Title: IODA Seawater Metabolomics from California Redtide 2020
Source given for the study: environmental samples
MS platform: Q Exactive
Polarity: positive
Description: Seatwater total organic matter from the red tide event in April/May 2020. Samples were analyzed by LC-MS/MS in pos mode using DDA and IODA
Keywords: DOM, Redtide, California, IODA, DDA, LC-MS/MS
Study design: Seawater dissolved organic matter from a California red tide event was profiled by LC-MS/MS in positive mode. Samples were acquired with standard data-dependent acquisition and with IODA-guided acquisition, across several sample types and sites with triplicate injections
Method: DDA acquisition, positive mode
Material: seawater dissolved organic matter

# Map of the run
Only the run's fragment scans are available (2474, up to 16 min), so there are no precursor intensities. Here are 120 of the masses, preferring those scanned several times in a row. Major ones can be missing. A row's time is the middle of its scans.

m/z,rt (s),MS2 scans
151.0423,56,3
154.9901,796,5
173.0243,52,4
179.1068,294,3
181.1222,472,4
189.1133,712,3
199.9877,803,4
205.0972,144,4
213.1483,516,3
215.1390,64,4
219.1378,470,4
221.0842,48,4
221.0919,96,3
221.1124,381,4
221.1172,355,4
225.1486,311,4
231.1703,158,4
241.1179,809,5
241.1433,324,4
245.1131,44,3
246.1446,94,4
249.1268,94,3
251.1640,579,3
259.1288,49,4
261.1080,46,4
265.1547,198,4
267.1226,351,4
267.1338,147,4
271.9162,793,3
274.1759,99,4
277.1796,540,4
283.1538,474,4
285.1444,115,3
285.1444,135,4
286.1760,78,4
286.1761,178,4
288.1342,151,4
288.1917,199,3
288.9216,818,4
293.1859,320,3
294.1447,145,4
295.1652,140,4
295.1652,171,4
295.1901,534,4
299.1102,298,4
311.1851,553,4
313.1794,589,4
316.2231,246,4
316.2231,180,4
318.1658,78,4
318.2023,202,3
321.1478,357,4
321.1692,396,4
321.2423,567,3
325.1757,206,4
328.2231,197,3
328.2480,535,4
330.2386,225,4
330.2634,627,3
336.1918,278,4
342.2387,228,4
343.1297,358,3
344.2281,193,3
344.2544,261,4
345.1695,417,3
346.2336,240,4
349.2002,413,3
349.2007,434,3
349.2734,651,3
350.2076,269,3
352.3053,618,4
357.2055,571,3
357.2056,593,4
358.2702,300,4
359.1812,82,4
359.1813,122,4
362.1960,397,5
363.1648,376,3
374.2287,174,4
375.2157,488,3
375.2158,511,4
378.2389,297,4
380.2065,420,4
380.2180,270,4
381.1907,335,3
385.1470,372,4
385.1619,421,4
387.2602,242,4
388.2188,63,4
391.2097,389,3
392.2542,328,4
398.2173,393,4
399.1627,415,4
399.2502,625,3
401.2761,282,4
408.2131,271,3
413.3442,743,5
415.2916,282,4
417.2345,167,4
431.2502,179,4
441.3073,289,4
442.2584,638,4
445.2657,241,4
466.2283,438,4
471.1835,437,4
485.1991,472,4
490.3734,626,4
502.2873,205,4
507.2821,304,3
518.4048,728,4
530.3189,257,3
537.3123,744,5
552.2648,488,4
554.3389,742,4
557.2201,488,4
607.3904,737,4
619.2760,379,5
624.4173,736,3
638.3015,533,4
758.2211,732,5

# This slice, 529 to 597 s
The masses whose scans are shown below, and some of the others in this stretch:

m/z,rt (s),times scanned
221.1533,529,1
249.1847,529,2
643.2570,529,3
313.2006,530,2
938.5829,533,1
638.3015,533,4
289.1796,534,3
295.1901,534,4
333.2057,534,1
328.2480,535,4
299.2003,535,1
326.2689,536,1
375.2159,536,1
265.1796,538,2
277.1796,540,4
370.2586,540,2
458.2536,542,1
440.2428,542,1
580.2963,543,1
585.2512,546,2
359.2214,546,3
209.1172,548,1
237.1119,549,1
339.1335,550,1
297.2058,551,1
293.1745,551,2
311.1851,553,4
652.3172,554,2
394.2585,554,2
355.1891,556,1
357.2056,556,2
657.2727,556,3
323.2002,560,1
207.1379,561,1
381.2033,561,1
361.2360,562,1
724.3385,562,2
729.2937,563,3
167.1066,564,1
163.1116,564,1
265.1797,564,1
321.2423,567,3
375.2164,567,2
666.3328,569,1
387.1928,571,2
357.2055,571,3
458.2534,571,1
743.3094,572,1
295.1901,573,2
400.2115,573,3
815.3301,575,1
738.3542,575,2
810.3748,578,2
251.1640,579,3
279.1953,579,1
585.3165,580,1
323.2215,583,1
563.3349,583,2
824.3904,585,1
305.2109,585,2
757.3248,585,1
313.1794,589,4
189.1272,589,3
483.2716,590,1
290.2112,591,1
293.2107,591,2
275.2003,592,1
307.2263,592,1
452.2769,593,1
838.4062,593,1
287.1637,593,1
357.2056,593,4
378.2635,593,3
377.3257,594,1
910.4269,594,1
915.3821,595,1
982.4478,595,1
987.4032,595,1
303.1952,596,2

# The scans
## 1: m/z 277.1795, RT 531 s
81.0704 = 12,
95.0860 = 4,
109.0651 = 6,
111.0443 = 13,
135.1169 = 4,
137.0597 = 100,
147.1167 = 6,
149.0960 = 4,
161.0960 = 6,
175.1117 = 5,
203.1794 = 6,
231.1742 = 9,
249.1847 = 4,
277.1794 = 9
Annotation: Composition C17H25O3+; not identified further. (p = 1.00).
Peak assignments: 277.1794 = precursor | 249.1847 = C16H25O2+ (loss of CO) | 231.1742 = C16H23O+ (loss of CH2O2) | 203.1794 = C15H23+ (loss of C2H2O3) | 175.1117 = C12H15O+ (loss of C5H10O2) | 161.0960 = C11H13O+ (loss of C6H12O2) | 147.1167 = C11H15+ (loss of C6H10O3) | 137.0597 = C8H9O2+ (loss of C9H16O) | 111.0443 = C6H7O2+ (loss of C11H18O) | 109.0651 = C7H9O+ (loss of C10H16O2) | 95.0860 = C7H11+ (loss of C10H14O3) | 81.0704 = C6H9+ (loss of C11H16O3)

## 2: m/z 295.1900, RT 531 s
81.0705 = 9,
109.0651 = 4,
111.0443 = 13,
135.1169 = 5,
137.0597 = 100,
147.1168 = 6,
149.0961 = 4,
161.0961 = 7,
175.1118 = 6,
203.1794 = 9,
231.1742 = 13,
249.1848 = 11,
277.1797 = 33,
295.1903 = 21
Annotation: Composition C17H27O4+; not identified further. (p = 0.99).
Peak assignments: 295.1903 = precursor | 277.1797 = C17H25O3+ (loss of H2O) | 249.1848 = C16H25O2+ (loss of CH2O2) | 231.1742 = C16H23O+ (loss of CH2O2 + H2O) | 203.1794 = C15H23+ (loss of C2H4O4) | 175.1118 = C12H15O+ (loss of C5H12O3) | 161.0961 = C11H13O+ (loss of C6H14O3) | 149.0961 = C10H13O+ (loss of C7H14O3) | 147.1168 = C11H15+ (loss of C6H12O4) | 137.0597 = C8H9O2+ (loss of C9H18O2) | 135.1169 = C10H15+ (loss of C7H12O4) | 111.0443 = C6H7O2+ (loss of C11H20O2) | 109.0651 = C7H9O+ (loss of C10H18O3) | 81.0705 = C6H9+

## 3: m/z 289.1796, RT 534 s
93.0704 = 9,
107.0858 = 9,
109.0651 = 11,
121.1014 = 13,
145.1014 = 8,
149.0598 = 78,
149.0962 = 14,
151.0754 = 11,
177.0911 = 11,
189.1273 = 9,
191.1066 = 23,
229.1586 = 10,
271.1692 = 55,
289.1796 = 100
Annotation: Ion C18H25O3+, likely [M+H]+ of C18H24O3; structure open. (p = 0.88).
Peak assignments: 289.1796 = precursor | 271.1692 = C18H23O2+ (loss of H2O) | 229.1586 = C16H21O+ (loss of C2H4O2) | 191.1066 = C12H15O2+ (loss of C6H10O) | 189.1273 = C13H17O+ (loss of C5H8O2) | 177.0911 = C11H13O2+ (loss of C7H12O) | 151.0754 = C9H11O2+ (loss of C9H14O) | 149.0962 = C10H13O+ (loss of C8H12O2) | 149.0598 = C9H9O2+ (loss of C9H16O) | 145.1014 = C11H13+ (loss of C7H12O3) | 121.1014 = C9H13+ (loss of C9H12O3) | 109.0651 = C7H9O+ (loss of C11H16O2) | 107.0858 = C8H11+ (loss of C10H14O3) | 93.0704 = C7H9+ (loss of C11H16O3)

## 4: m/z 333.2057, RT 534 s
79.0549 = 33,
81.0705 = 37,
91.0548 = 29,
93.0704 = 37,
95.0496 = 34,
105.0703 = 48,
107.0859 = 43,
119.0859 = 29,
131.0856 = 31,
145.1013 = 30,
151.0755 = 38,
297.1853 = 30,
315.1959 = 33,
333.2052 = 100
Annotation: Composition C20H29O4+; not identified further. (p = 1.00).
Peak assignments: 333.2052 = precursor | 315.1959 = C20H27O3+ (loss of H2O) | 297.1853 = C20H25O2+ (loss of 2 H2O) | 151.0755 = C9H11O2+ (loss of C11H18O2) | 145.1013 = C11H13+ (loss of C9H16O4) | 131.0856 = C10H11+ | 119.0859 = C9H11+ | 107.0859 = C8H11+ | 105.0703 = C8H9+ | 95.0496 = C6H7O+ | 93.0704 = C7H9+ | 91.0548 = C7H7+ | 81.0705 = C6H9+ | 79.0549 = C6H7+

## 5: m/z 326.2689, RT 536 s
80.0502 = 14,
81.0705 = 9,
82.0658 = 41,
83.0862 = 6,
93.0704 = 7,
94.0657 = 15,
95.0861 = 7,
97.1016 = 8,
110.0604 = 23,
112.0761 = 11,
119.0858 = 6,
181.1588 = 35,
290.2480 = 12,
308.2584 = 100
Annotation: Composition C19H36NO3+; not identified further. (p = 0.99).
Peak assignments: 308.2584 = C19H34NO2+ (loss of H2O) | 290.2480 = C19H32NO+ (loss of 2 H2O) | 181.1588 = C12H21O+ (loss of C7H15NO2) | 119.0858 = C9H11+ | 112.0761 = C6H10NO+ | 110.0604 = C6H8NO+ | 97.1016 = C7H13+ | 95.0861 = C7H11+ | 94.0657 = C6H8N+ | 93.0704 = C7H9+ | 83.0862 = C6H11+ | 82.0658 = C5H8N+ | 81.0705 = C6H9+ | 80.0502 = C5H6N+

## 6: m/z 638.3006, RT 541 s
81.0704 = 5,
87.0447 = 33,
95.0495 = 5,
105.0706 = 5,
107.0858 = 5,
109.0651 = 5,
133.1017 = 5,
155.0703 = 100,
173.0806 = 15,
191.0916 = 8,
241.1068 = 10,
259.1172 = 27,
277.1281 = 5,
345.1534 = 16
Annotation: Likely CC(O)CC(=O)OC(C)CC(=O)OC(C)CC(=O)OC(C)CC(=O)OC(C)CC(=O)OC(C)CC(=O)OC(C)CC(=O)O (C28H44O15, [M+NH4]+). (p = 0.72). Class: Carboxylic acids and derivatives.
Chance of each structure for C28H44O15 [M+NH4]+: 72% CC(O)CC(=O)OC(C)CC(=O)OC(C)CC(=O)OC(C)CC(=O)OC(C)CC(=O)OC(C)CC(=O)OC(C)CC(=O)O | 28% other
Peak assignments: 277.1281 = C12H21O7+ | 259.1172 = C12H19O6+ | 241.1068 = C12H17O5+ | 191.0916 = C8H15O5+ | 173.0806 = C8H13O4+ | 155.0703 = C8H11O3+ | 133.1017 = C10H13+ | 109.0651 = C7H9O+ | 107.0858 = C8H11+ | 105.0706 = C8H9+ | 95.0495 = C6H7O+ | 87.0447 = C4H7O2+ | 81.0704 = C6H9+

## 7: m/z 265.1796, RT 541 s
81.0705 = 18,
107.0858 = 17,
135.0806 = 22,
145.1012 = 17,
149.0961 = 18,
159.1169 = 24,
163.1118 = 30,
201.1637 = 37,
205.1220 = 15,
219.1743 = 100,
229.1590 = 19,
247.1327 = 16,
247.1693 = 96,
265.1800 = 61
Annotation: Composition C16H25O3+; not identified further. (p = 0.99).
Peak assignments: 265.1800 = precursor | 247.1693 = C16H23O2+ (loss of H2O) | 229.1590 = C16H21O+ (loss of 2 H2O) | 219.1743 = C15H23O+ (loss of CH2O2) | 205.1220 = C13H17O2+ (loss of C3H8O) | 201.1637 = C15H21+ (loss of CH2O2 + H2O) | 163.1118 = C11H15O+ (loss of C5H10O2) | 159.1169 = C12H15+ (loss of C4H10O3) | 149.0961 = C10H13O+ (loss of C6H12O2) | 145.1012 = C11H13+ (loss of C5H12O3) | 135.0806 = C9H11O+ (loss of C7H14O2) | 107.0858 = C8H11+ (loss of C8H14O3) | 81.0705 = C6H9+ (loss of C10H16O3)

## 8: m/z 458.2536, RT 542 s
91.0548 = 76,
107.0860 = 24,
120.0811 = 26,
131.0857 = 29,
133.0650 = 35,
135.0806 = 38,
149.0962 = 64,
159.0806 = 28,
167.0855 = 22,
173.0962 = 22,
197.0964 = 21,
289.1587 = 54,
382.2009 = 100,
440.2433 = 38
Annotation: Composition C26H36NO6+; not identified further. (p = 0.99).
Peak assignments: 440.2433 = C26H34NO5+ (loss of H2O) | 382.2009 = C23H28NO4+ (loss of C3H8O2) | 197.0964 = C14H13O+ | 173.0962 = C12H13O+ | 167.0855 = C13H11+ | 159.0806 = C11H11O+ | 149.0962 = C10H13O+ | 135.0806 = C9H11O+ | 133.0650 = C9H9O+ | 131.0857 = C10H11+ | 120.0811 = C8H10N+ | 107.0860 = C8H11+ | 91.0548 = C7H7+

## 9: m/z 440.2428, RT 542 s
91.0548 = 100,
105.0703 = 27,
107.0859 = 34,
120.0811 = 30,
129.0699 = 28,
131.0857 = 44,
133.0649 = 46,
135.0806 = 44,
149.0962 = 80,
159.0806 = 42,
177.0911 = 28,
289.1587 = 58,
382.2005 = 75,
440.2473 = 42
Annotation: Best ion formula, uncertain: C26H34NO5+. (p = 0.65).
Peak assignments: 440.2473 = precursor | 289.1587 = C21H21O+ (loss of C5H13NO4) | 177.0911 = C11H13O2+ | 159.0806 = C11H11O+ | 149.0962 = C10H13O+ | 135.0806 = C9H11O+ | 133.0649 = C9H9O+ | 131.0857 = C10H11+ | 129.0699 = C10H9+ | 120.0811 = C8H10N+ | 107.0859 = C8H11+ | 105.0703 = C8H9+ | 91.0548 = C7H7+

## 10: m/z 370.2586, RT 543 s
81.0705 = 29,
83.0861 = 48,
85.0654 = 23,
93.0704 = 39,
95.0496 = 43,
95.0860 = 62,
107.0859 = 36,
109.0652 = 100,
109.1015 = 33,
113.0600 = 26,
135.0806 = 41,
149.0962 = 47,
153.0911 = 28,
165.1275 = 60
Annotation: Ion C20H36NO5+, likely [M+NH4]+ of C20H32O5; structure open. (p = 0.95).
Peak assignments: 165.1275 = C11H17O+ | 153.0911 = C9H13O2+ | 149.0962 = C10H13O+ | 135.0806 = C9H11O+ | 113.0600 = C6H9O2+ | 109.1015 = C8H13+ | 109.0652 = C7H9O+ | 107.0859 = C8H11+ | 95.0860 = C7H11+ | 95.0496 = C6H7O+ | 93.0704 = C7H9+ | 85.0654 = C5H9O+ | 83.0861 = C6H11+ | 81.0705 = C6H9+

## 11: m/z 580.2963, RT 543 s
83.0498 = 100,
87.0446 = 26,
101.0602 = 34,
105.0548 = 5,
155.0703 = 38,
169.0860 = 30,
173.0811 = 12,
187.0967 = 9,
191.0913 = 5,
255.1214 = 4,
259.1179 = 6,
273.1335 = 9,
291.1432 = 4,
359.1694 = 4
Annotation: Ion C26H46NO13+, likely [M+NH4]+ of C26H42O13; structure open. (p = 0.99). Class: Carboxylic acids and derivatives.
Peak assignments: 359.1694 = C17H27O8+ | 273.1335 = C13H21O6+ | 259.1179 = C12H19O6+ | 191.0913 = C8H15O5+ | 187.0967 = C9H15O4+ | 173.0811 = C8H13O4+ | 169.0860 = C9H13O3+ | 155.0703 = C8H11O3+ | 105.0548 = C4H9O3+ | 101.0602 = C5H9O2+ | 87.0446 = C4H7O2+ | 83.0498 = C5H7O+

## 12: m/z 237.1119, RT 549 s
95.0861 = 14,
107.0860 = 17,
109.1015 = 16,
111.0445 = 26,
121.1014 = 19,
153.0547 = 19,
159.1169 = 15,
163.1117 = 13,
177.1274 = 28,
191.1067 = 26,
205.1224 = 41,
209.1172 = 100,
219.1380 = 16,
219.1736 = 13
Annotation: Composition C13H17O4+; not identified further. (p = 0.99).
Peak assignments: 209.1172 = C12H17O3+ (loss of CO) | 191.1067 = C12H15O2+ (loss of CH2O2) | 163.1117 = C11H15O+ (loss of C2H2O3) | 159.1169 = C12H15+ (loss of CH2O4) | 153.0547 = C8H9O3+ (loss of C5H8O) | 121.1014 = C9H13+ (loss of C4H4O4) | 111.0445 = C6H7O2+ (loss of C7H10O2) | 109.1015 = C8H13+ (loss of C5H4O4) | 107.0860 = C8H11+ (loss of C5H6O4) | 95.0861 = C7H11+ (loss of C6H6O4)

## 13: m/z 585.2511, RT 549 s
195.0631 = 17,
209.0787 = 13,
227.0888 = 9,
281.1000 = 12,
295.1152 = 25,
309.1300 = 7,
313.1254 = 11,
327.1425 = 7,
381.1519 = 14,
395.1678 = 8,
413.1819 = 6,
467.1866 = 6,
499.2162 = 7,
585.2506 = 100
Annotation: Comes out with scan 11, and the two masses fit one molecule, C26H42O13, as [M+NH4]+ there and [M+Na]+ here. So this ion is probably C26H42NaO13+.
Peak assignments: 585.2506 = precursor | 499.2162 = C22H36NaO11+ (loss of C4H6O2) | 413.1819 = C20H29O9+ (loss of C6H13NaO4) | 395.1678 = C18H28NaO8+ (loss of C8H14O5) | 381.1519 = C17H26NaO8+ | 327.1425 = C14H24NaO7+ | 313.1254 = C13H22NaO7+ | 295.1152 = C13H20NaO6+ | 281.1000 = C12H18NaO6+ | 227.0888 = C9H16NaO5+ | 209.0787 = C9H14NaO4+ | 195.0631 = C8H12NaO4+

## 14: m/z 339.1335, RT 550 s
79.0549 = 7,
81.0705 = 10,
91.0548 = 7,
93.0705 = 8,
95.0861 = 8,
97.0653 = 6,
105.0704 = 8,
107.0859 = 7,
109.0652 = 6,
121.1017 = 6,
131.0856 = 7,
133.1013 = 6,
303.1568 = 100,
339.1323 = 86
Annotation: Ion C16H25ClNaO4+, likely [M+Na]+ of C16H25ClO4; structure open. (p = 0.82).
Peak assignments: 339.1323 = precursor | 303.1568 = C16H24NaO4+ (loss of HCl) | 133.1013 = C10H13+ | 131.0856 = C10H11+ | 121.1017 = C9H13+ | 109.0652 = C7H9O+ | 107.0859 = C8H11+ | 105.0704 = C8H9+ | 97.0653 = C6H9O+ | 95.0861 = C7H11+ | 93.0705 = C7H9+ | 91.0548 = C7H7+ | 81.0705 = C6H9+ | 79.0549 = C6H7+

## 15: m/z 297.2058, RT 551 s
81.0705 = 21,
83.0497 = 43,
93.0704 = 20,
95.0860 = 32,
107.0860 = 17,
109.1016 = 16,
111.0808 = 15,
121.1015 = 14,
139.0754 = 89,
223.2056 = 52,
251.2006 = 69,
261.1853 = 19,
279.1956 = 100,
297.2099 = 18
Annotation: Level 3: related to the [M+H-H2O]+ ion of 2-(6-hydroxy-6-methyloctyl)-2H-furan-5-one, CCC(C)(O)CCCCCC1C=CC(=O)O1, with +C4H8O2 (+88.0524 Da). Ion formula C17H29O4+. The scaffold is a hypothesis.
Peak assignments: 297.2099 = precursor | 279.1956 = C17H27O3+ (loss of H2O) | 261.1853 = C17H25O2+ (loss of 2 H2O) | 251.2006 = C16H27O2+ (loss of CH2O2) | 139.0754 = C8H11O2+ (loss of C9H18O2) | 121.1015 = C9H13+ (loss of C8H16O4) | 111.0808 = C7H11O+ (loss of C10H18O3) | 109.1016 = C8H13+ (loss of C9H16O4) | 107.0860 = C8H11+ (loss of C9H18O4) | 95.0860 = C7H11+ | 93.0704 = C7H9+ | 83.0497 = C5H7O+ | 81.0705 = C6H9+

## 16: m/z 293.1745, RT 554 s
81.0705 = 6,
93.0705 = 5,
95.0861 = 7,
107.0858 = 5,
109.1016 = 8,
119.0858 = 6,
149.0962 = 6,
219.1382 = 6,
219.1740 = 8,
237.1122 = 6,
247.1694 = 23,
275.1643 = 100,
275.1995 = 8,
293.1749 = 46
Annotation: Ion C17H25O4+, likely [M+H]+ of C17H24O4; structure open. (p = 0.80).
Peak assignments: 293.1749 = precursor | 275.1643 = C17H23O3+ (loss of H2O) | 247.1694 = C16H23O2+ (loss of CH2O2) | 237.1122 = C13H17O4+ (loss of C4H8) | 219.1740 = C15H23O+ (loss of C2H2O3) | 219.1382 = C14H19O2+ (loss of C3H6O2) | 149.0962 = C10H13O+ (loss of C7H12O3) | 119.0858 = C9H11+ (loss of C8H14O4) | 109.1016 = C8H13+ (loss of C9H12O4) | 107.0858 = C8H11+ (loss of C9H14O4) | 95.0861 = C7H11+ (loss of C10H14O4) | 93.0705 = C7H9+ | 81.0705 = C6H9+

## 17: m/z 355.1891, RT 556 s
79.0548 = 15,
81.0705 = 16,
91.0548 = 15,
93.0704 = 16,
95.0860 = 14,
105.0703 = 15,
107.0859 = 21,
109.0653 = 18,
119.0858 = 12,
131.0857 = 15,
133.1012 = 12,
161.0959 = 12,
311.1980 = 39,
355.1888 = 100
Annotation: Best ion formula, uncertain: C20H28NaO4+. (p = 0.72).
Peak assignments: 355.1888 = precursor | 311.1980 = C19H28NaO2+ (loss of CO2) | 161.0959 = C11H13O+ (loss of C9H15NaO3) | 133.1012 = C10H13+ | 131.0857 = C10H11+ | 119.0858 = C9H11+ | 109.0653 = C7H9O+ | 107.0859 = C8H11+ | 105.0703 = C8H9+ | 95.0860 = C7H11+ | 93.0704 = C7H9+ | 91.0548 = C7H7+ | 81.0705 = C6H9+ | 79.0548 = C6H7+

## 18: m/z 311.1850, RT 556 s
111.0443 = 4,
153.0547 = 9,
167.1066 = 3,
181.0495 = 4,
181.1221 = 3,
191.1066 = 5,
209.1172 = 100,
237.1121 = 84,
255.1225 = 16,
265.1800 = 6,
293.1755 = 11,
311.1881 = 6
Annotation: Ion C17H27O5+, likely [M+H]+ of C17H26O5; structure open. (p = 0.83).
Peak assignments: 311.1881 = precursor | 293.1755 = C17H25O4+ (loss of H2O) | 265.1800 = C16H25O3+ (loss of CH2O2) | 255.1225 = C13H19O5+ (loss of C4H8) | 237.1121 = C13H17O4+ (loss of C4H10O) | 209.1172 = C12H17O3+ (loss of C5H10O2) | 191.1066 = C12H15O2+ (loss of C5H12O3) | 181.0495 = C9H9O4+ (loss of C8H18O) | 153.0547 = C8H9O3+ (loss of C9H18O2)

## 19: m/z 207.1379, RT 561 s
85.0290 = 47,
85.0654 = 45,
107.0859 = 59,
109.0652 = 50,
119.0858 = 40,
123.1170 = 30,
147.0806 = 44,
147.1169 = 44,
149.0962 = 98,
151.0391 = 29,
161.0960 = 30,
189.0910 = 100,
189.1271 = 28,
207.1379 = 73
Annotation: Composition C13H19O2+; not identified further. (p = 1.00).
Peak assignments: 207.1379 = precursor | 189.1271 = C13H17O+ (loss of H2O) | 161.0960 = C11H13O+ (loss of C2H6O) | 149.0962 = C10H13O+ (loss of C3H6O) | 147.1169 = C11H15+ (loss of C2H4O2) | 147.0806 = C10H11O+ (loss of C3H8O) | 123.1170 = C9H15+ (loss of C4H4O2) | 119.0858 = C9H11+ (loss of C4H8O2) | 109.0652 = C7H9O+ (loss of C6H10O) | 107.0859 = C8H11+ (loss of C5H8O2) | 85.0654 = C5H9O+ (loss of C8H10O) | 85.0290 = C4H5O2+ (loss of C9H14)

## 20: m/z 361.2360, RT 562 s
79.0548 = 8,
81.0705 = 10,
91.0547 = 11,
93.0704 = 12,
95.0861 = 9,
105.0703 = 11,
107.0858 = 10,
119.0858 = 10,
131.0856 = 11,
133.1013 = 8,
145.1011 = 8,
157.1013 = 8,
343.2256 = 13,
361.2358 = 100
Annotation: Ion C22H33O4+, likely [M+H]+ of C22H32O4; structure open. (p = 0.85).
Peak assignments: 361.2358 = precursor | 157.1013 = C12H13+ | 145.1011 = C11H13+ | 133.1013 = C10H13+ | 131.0856 = C10H11+ | 119.0858 = C9H11+ | 107.0858 = C8H11+ | 105.0703 = C8H9+ | 95.0861 = C7H11+ | 93.0704 = C7H9+ | 91.0547 = C7H7+ | 81.0705 = C6H9+ | 79.0548 = C6H7+

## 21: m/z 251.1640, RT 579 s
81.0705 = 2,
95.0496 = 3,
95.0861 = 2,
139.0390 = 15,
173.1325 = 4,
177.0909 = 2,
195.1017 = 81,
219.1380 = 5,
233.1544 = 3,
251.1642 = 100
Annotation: [M+H]+ of C15H22O3; best candidate, uncertain: 3,5-Di-Tert-Butyl-4-Hydroxybenzoic Acid, CC(C)(C)c1cc(C(=O)O)cc(C(C)(C)C)c1O. (p = 0.56). Class: Benzene and substituted derivatives.
Chance of each structure for C15H22O3 [M+H]+: 56% 3,5-Di-Tert-Butyl-4-Hydroxybenzoic Acid, CC(C)(C)c1cc(C(=O)O)cc(C(C)(C)C)c1O | 44% other
Peak assignments: 251.1642 = precursor | 219.1380 = C14H19O2+ (loss of CH4O) | 195.1017 = C11H15O3+ (loss of C4H8) | 173.1325 = C13H17+ (loss of C2H6O3) | 139.0390 = C7H7O3+ (loss of C8H16)

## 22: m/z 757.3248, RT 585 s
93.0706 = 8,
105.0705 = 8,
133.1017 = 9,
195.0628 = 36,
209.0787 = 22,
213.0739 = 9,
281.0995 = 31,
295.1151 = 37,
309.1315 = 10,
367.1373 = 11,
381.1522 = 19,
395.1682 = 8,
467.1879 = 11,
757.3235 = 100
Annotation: Ion C34H54NaO17+, likely [M+Na]+ of C34H54O17; structure open. This scan alone may not settle the call. (p = 0.85).
Peak assignments: 757.3235 = precursor | 467.1879 = C21H32NaO10+ | 395.1682 = C18H28NaO8+ | 381.1522 = C17H26NaO8+ | 367.1373 = C16H24NaO8+ | 309.1315 = C14H22NaO6+ | 295.1151 = C13H20NaO6+ | 281.0995 = C12H18NaO6+ | 213.0739 = C8H14NaO5+ | 209.0787 = C9H14NaO4+ | 195.0628 = C8H12NaO4+ | 133.1017 = C10H13+ | 105.0705 = C8H9+ | 93.0706 = C7H9+

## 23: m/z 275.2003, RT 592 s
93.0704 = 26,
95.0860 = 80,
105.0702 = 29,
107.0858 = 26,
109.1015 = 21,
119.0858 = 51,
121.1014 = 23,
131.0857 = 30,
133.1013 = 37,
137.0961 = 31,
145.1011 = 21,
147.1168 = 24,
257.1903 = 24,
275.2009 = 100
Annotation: Composition C18H27O2+; not identified further. (p = 1.00). Class: Fatty Acyls.
Peak assignments: 275.2009 = precursor | 257.1903 = C18H25O+ (loss of H2O) | 147.1168 = C11H15+ (loss of C7H12O2) | 145.1011 = C11H13+ (loss of C7H14O2) | 137.0961 = C9H13O+ (loss of C9H14O) | 133.1013 = C10H13+ (loss of C8H14O2) | 131.0857 = C10H11+ (loss of C8H16O2) | 121.1014 = C9H13+ (loss of C9H14O2) | 119.0858 = C9H11+ (loss of C9H16O2) | 109.1015 = C8H13+ (loss of C10H14O2) | 107.0858 = C8H11+ (loss of C10H16O2) | 105.0702 = C8H9+ (loss of C10H18O2) | 95.0860 = C7H11+ (loss of C11H16O2) | 93.0704 = C7H9+ (loss of C11H18O2)

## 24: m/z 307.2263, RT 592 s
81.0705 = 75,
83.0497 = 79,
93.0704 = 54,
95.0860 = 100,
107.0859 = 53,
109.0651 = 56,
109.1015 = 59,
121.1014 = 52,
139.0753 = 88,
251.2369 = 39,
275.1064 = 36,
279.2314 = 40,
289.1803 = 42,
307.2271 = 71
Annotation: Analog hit: 2-Methyl-6-methylidene-9-propan-2-yl-11-oxatricyclo[6.2.1.01,5]undecan-8-ol | C=C1CC2(O)OC3(CC2C(C)C)C(C)CCC13 | [M+H-H2O]+ | delta +88.0524 | +C4H8O2. Ion formula C19H31O3+. The formula is firmer than the structure.
Peak assignments: 307.2271 = precursor | 279.2314 = C18H31O2+ (loss of CO) | 121.1014 = C9H13+ (loss of C10H18O3) | 109.1015 = C8H13+ (loss of C11H18O3) | 109.0651 = C7H9O+ (loss of C12H22O2) | 107.0859 = C8H11+ | 95.0860 = C7H11+ | 93.0704 = C7H9+ | 83.0497 = C5H7O+ | 81.0705 = C6H9+

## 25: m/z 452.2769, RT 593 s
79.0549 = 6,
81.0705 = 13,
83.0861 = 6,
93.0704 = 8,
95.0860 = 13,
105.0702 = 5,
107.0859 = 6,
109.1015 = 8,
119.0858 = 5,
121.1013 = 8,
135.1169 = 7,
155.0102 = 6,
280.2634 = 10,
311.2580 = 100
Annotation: Lipid: LPE 16:1 (C21H42NO7P, [M+H]+). Double-bond position and branching are not determined.
Peak assignments: 311.2580 = C19H35O3+ (loss of C2H8NO4P) | 280.2634 = C18H34NO+ (loss of C3H9O6P) | 155.0102 = C3H8O5P+ | 135.1169 = C10H15+ | 121.1013 = C9H13+ | 119.0858 = C9H11+ | 109.1015 = C8H13+ | 107.0859 = C8H11+ | 105.0702 = C8H9+ | 95.0860 = C7H11+ | 93.0704 = C7H9+ | 83.0861 = C6H11+ | 81.0705 = C6H9+ | 79.0549 = C6H7+

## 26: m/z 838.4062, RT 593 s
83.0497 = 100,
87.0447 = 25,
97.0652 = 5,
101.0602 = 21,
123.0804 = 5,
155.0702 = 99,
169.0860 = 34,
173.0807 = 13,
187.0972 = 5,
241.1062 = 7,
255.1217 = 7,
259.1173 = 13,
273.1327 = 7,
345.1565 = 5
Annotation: Ion C38H64NO19+, likely [M+NH4]+ of C38H60O19; structure open. (p = 0.85).
Peak assignments: 273.1327 = C13H21O6+ | 259.1173 = C12H19O6+ | 187.0972 = C9H15O4+ | 173.0807 = C8H13O4+ | 169.0860 = C9H13O3+ | 155.0702 = C8H11O3+ | 123.0804 = C8H11O+ | 101.0602 = C5H9O2+ | 97.0652 = C6H9O+ | 87.0447 = C4H7O2+ | 83.0497 = C5H7O+

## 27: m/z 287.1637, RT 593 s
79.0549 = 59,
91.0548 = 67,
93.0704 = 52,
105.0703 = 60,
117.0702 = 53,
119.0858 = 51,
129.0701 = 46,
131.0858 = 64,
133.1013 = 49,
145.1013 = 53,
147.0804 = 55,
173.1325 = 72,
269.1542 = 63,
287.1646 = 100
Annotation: Level 3: related to the [M+H]+ ion of 4-Androsten-11beta-ol-3,17-dione, CC12CC(O)C3C(CCC4=CC(=O)CCC43C)C1CCC2=O, with -CH4 (-16.0313 Da). Ion C18H23O3+, neutral C18H22O3. Treat the relationship as a lead only.
Peak assignments: 287.1646 = precursor | 147.0804 = C10H11O+ (loss of C8H12O2) | 145.1013 = C11H13+ (loss of C7H10O3) | 133.1013 = C10H13+ (loss of C8H10O3) | 131.0858 = C10H11+ (loss of C8H12O3) | 129.0701 = C10H9+ (loss of C8H14O3) | 119.0858 = C9H11+ (loss of C9H12O3) | 117.0702 = C9H9+ (loss of C9H14O3) | 105.0703 = C8H9+ (loss of C10H14O3) | 93.0704 = C7H9+ (loss of C11H14O3) | 91.0548 = C7H7+ (loss of C11H16O3) | 79.0549 = C6H7+

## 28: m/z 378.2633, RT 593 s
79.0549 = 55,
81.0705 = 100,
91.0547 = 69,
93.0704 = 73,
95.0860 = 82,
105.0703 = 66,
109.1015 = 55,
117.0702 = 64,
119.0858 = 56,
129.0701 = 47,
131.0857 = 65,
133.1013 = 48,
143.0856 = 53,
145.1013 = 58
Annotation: Composition C22H36NO4+; not identified further. (p = 1.00).
Peak assignments: 145.1013 = C11H13+ | 143.0856 = C11H11+ | 133.1013 = C10H13+ | 131.0857 = C10H11+ | 129.0701 = C10H9+ | 119.0858 = C9H11+ | 117.0702 = C9H9+ | 109.1015 = C8H13+ | 105.0703 = C8H9+ | 95.0860 = C7H11+ | 93.0704 = C7H9+ | 91.0547 = C7H7+ | 81.0705 = C6H9+ | 79.0549 = C6H7+

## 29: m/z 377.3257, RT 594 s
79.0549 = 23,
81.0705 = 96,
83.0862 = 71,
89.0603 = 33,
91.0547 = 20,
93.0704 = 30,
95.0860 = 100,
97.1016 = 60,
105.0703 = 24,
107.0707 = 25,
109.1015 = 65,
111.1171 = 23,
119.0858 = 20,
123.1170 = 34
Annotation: Ion C21H45O5+, likely [M+H]+ of C21H44O5; structure open. (p = 0.82).
Peak assignments: 123.1170 = C9H15+ | 119.0858 = C9H11+ | 111.1171 = C8H15+ | 109.1015 = C8H13+ | 107.0707 = C4H11O3+ | 105.0703 = C8H9+ | 97.1016 = C7H13+ | 95.0860 = C7H11+ | 93.0704 = C7H9+ | 91.0547 = C7H7+ | 83.0862 = C6H11+ | 81.0705 = C6H9+ | 79.0549 = C6H7+

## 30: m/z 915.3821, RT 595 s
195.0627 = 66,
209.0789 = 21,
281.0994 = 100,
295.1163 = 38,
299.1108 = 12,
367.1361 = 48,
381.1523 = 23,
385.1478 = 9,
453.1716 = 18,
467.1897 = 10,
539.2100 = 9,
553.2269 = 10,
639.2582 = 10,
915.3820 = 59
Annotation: Best ion formula, uncertain: C41H64NaO21+. (p = 0.58).
Peak assignments: 915.3820 = precursor | 539.2100 = C24H36NaO12+ | 467.1897 = C21H32NaO10+ | 453.1716 = C29H25O5+ | 385.1478 = C16H26NaO9+ | 381.1523 = C17H26NaO8+ | 367.1361 = C16H24NaO8+ | 299.1108 = C12H20NaO7+ | 295.1163 = C13H20NaO6+ | 281.0994 = C12H18NaO6+ | 209.0789 = C9H14NaO4+ | 195.0627 = C8H12NaO4+

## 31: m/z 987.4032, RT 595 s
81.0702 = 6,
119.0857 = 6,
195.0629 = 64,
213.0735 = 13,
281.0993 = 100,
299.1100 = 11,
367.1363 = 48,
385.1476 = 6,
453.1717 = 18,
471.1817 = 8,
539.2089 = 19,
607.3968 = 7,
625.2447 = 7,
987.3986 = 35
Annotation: Ion C44H68NaO23+, likely [M+Na]+ of C44H68O23; structure open. (p = 0.92). Class: Carboxylic acids and derivatives.
Chance of each structure for C44H68O23 [M+Na]+: 22% CC(O)CC(=O)OC(C)CC(=O)OC(C)CC(=O)OC(C)CC(=O)OC(C)CC(=O)OC(C)CC(=O)OC(C)CC(=O)OC(C)CC(=O)OC(C)CC(=O)OC(C)CC(=O)OC(C)CC(=O)O (in silico) | 78% other
Peak assignments: 987.3986 = precursor | 607.3968 = C36H56NaO6+ | 471.1817 = C29H27O6+ | 453.1717 = C29H25O5+ | 385.1476 = C16H26NaO9+ | 367.1363 = C16H24NaO8+ | 299.1100 = C12H20NaO7+ | 281.0993 = C12H18NaO6+ | 213.0735 = C8H14NaO5+ | 195.0629 = C8H12NaO4+ | 119.0857 = C9H11+ | 81.0702 = C6H9+

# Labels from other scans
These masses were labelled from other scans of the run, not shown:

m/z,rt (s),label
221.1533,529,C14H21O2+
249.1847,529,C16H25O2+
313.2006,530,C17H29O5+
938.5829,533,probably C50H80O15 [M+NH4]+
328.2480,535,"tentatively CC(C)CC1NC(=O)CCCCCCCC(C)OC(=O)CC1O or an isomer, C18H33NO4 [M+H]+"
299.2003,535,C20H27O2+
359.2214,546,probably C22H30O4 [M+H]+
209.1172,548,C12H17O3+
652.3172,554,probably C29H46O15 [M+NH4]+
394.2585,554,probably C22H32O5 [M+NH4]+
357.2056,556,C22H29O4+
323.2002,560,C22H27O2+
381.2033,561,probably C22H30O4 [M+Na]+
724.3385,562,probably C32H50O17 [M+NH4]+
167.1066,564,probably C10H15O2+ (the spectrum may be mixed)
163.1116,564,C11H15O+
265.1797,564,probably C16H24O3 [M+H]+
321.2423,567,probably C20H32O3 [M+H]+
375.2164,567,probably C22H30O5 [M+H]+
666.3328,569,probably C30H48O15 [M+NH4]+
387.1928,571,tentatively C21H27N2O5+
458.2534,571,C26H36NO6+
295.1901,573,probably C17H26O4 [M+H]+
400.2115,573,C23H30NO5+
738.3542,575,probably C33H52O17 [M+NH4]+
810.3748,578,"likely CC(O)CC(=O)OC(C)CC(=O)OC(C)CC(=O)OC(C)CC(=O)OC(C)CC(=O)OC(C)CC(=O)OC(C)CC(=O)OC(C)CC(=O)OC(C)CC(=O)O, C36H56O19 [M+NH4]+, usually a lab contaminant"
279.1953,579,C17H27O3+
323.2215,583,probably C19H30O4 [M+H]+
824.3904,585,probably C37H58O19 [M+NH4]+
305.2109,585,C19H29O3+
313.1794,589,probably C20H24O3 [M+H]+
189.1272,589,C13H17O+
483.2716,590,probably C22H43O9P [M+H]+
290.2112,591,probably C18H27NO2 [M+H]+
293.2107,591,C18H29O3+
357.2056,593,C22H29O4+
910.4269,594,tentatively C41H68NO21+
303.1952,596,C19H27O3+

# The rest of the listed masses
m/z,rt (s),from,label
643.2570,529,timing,"probably [M+Na]+ of the molecule that gives 638.3015 (C28H44O15), usually a lab contaminant"
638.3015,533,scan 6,"likely CC(O)CC(=O)OC(C)CC(=O)OC(C)CC(=O)OC(C)CC(=O)OC(C)CC(=O)OC(C)CC(=O)OC(C)CC(=O)O, C28H44O15 [M+NH4]+, usually a lab contaminant"
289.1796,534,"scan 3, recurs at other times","probably C18H24O3 [M+H]+ (perhaps background, or a peak's tail)"
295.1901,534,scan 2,C17H27O4+
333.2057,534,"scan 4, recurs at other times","C20H29O4+ (perhaps background, or a peak's tail)"
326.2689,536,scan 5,C19H36NO3+
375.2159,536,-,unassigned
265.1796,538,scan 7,C16H25O3+
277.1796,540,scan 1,C17H25O3+
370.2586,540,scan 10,probably C20H32O5 [M+NH4]+
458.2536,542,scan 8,C26H36NO6+
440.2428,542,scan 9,tentatively C26H34NO5+
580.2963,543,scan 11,probably C26H42O13 [M+NH4]+
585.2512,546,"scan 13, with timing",probably [M+Na]+ of the molecule that gives 580.2963 (C26H42O13)
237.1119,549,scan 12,C13H17O4+
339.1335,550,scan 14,probably C16H25ClO4 [M+Na]+
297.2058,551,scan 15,C17H29O4+
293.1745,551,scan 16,probably C17H24O4 [M+H]+
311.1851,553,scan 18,probably C17H26O5 [M+H]+
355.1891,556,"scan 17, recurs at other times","tentatively C20H28NaO4+ (perhaps background, or a peak's tail)"
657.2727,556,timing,probably [M+Na]+ of the molecule that gives 652.3172 (C29H46O15)
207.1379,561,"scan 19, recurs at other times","C13H19O2+ (perhaps background, or a peak's tail)"
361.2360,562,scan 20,probably C22H32O4 [M+H]+
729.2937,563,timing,probably [M+Na]+ of the molecule that gives 724.3385 (C32H50O17)
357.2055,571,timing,probably [M+H-H2O]+ of the molecule that gives 375.2164 (C22H30O5)
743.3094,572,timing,probably [M+Na]+ of the molecule that gives 738.3542 (C33H52O17)
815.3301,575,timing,"probably [M+Na]+ of the molecule that gives 810.3748 (C36H56O19), usually a lab contaminant"
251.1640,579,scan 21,"tentatively 3,5-Di-Tert-Butyl-4-Hydroxybenzoic Acid, C15H22O3 [M+H]+, usually a lab contaminant"
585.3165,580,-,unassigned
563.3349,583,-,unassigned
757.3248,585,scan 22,probably C34H54O17 [M+Na]+
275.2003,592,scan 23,C18H27O2+
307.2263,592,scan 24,C19H31O3+
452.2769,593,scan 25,"LPE 16:1, C21H42NO7P [M+H]+"
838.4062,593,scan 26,probably C38H60O19 [M+NH4]+
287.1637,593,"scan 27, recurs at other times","probably C18H22O3 [M+H]+ (perhaps background, or a peak's tail)"
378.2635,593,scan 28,C22H36NO4+
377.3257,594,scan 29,probably C21H44O5 [M+H]+
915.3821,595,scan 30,tentatively C41H64NaO21+
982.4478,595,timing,probably [M+NH4]+ of the molecule that gives 987.4032 (C44H68O23)
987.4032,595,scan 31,probably C44H68O23 [M+Na]+

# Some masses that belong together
- At 533 s, 2 masses probably come from one molecule, likely CC(O)CC(=O)OC(C)CC(=O)OC(C)CC(=O)OC(C)CC(=O)OC(C)CC(=O)OC(C)CC(=O)OC(C)CC(=O)O (C28H44O15), usually a lab contaminant: 638.3015 [M+NH4]+ and 643.2570 [M+Na]+.
- At 543 s, 2 masses probably come from one molecule, C26H42O13: 580.2963 [M+NH4]+ and 585.2512 [M+Na]+.
- At 554 s, 2 masses probably come from one molecule, C29H46O15: 652.3172 [M+NH4]+ and 657.2727 [M+Na]+.
- At 562 s, 2 masses probably come from one molecule, C32H50O17: 724.3385 [M+NH4]+ and 729.2937 [M+Na]+.
- At 567 s, 2 masses probably come from one molecule, C22H30O5: 375.2164 [M+H]+ and 357.2055 [M+H-H2O]+.
- At 575 s, 2 masses probably come from one molecule, C33H52O17: 738.3542 [M+NH4]+ and 743.3094 [M+Na]+.
- At 578 s, 2 masses probably come from one molecule, likely CC(O)CC(=O)OC(C)CC(=O)OC(C)CC(=O)OC(C)CC(=O)OC(C)CC(=O)OC(C)CC(=O)OC(C)CC(=O)OC(C)CC(=O)OC(C)CC(=O)O (C36H56O19), usually a lab contaminant: 810.3748 [M+NH4]+ and 815.3301 [M+Na]+.
- At 595 s, 2 masses probably come from one molecule, C44H68O23: 987.4032 [M+Na]+ and 982.4478 [M+NH4]+.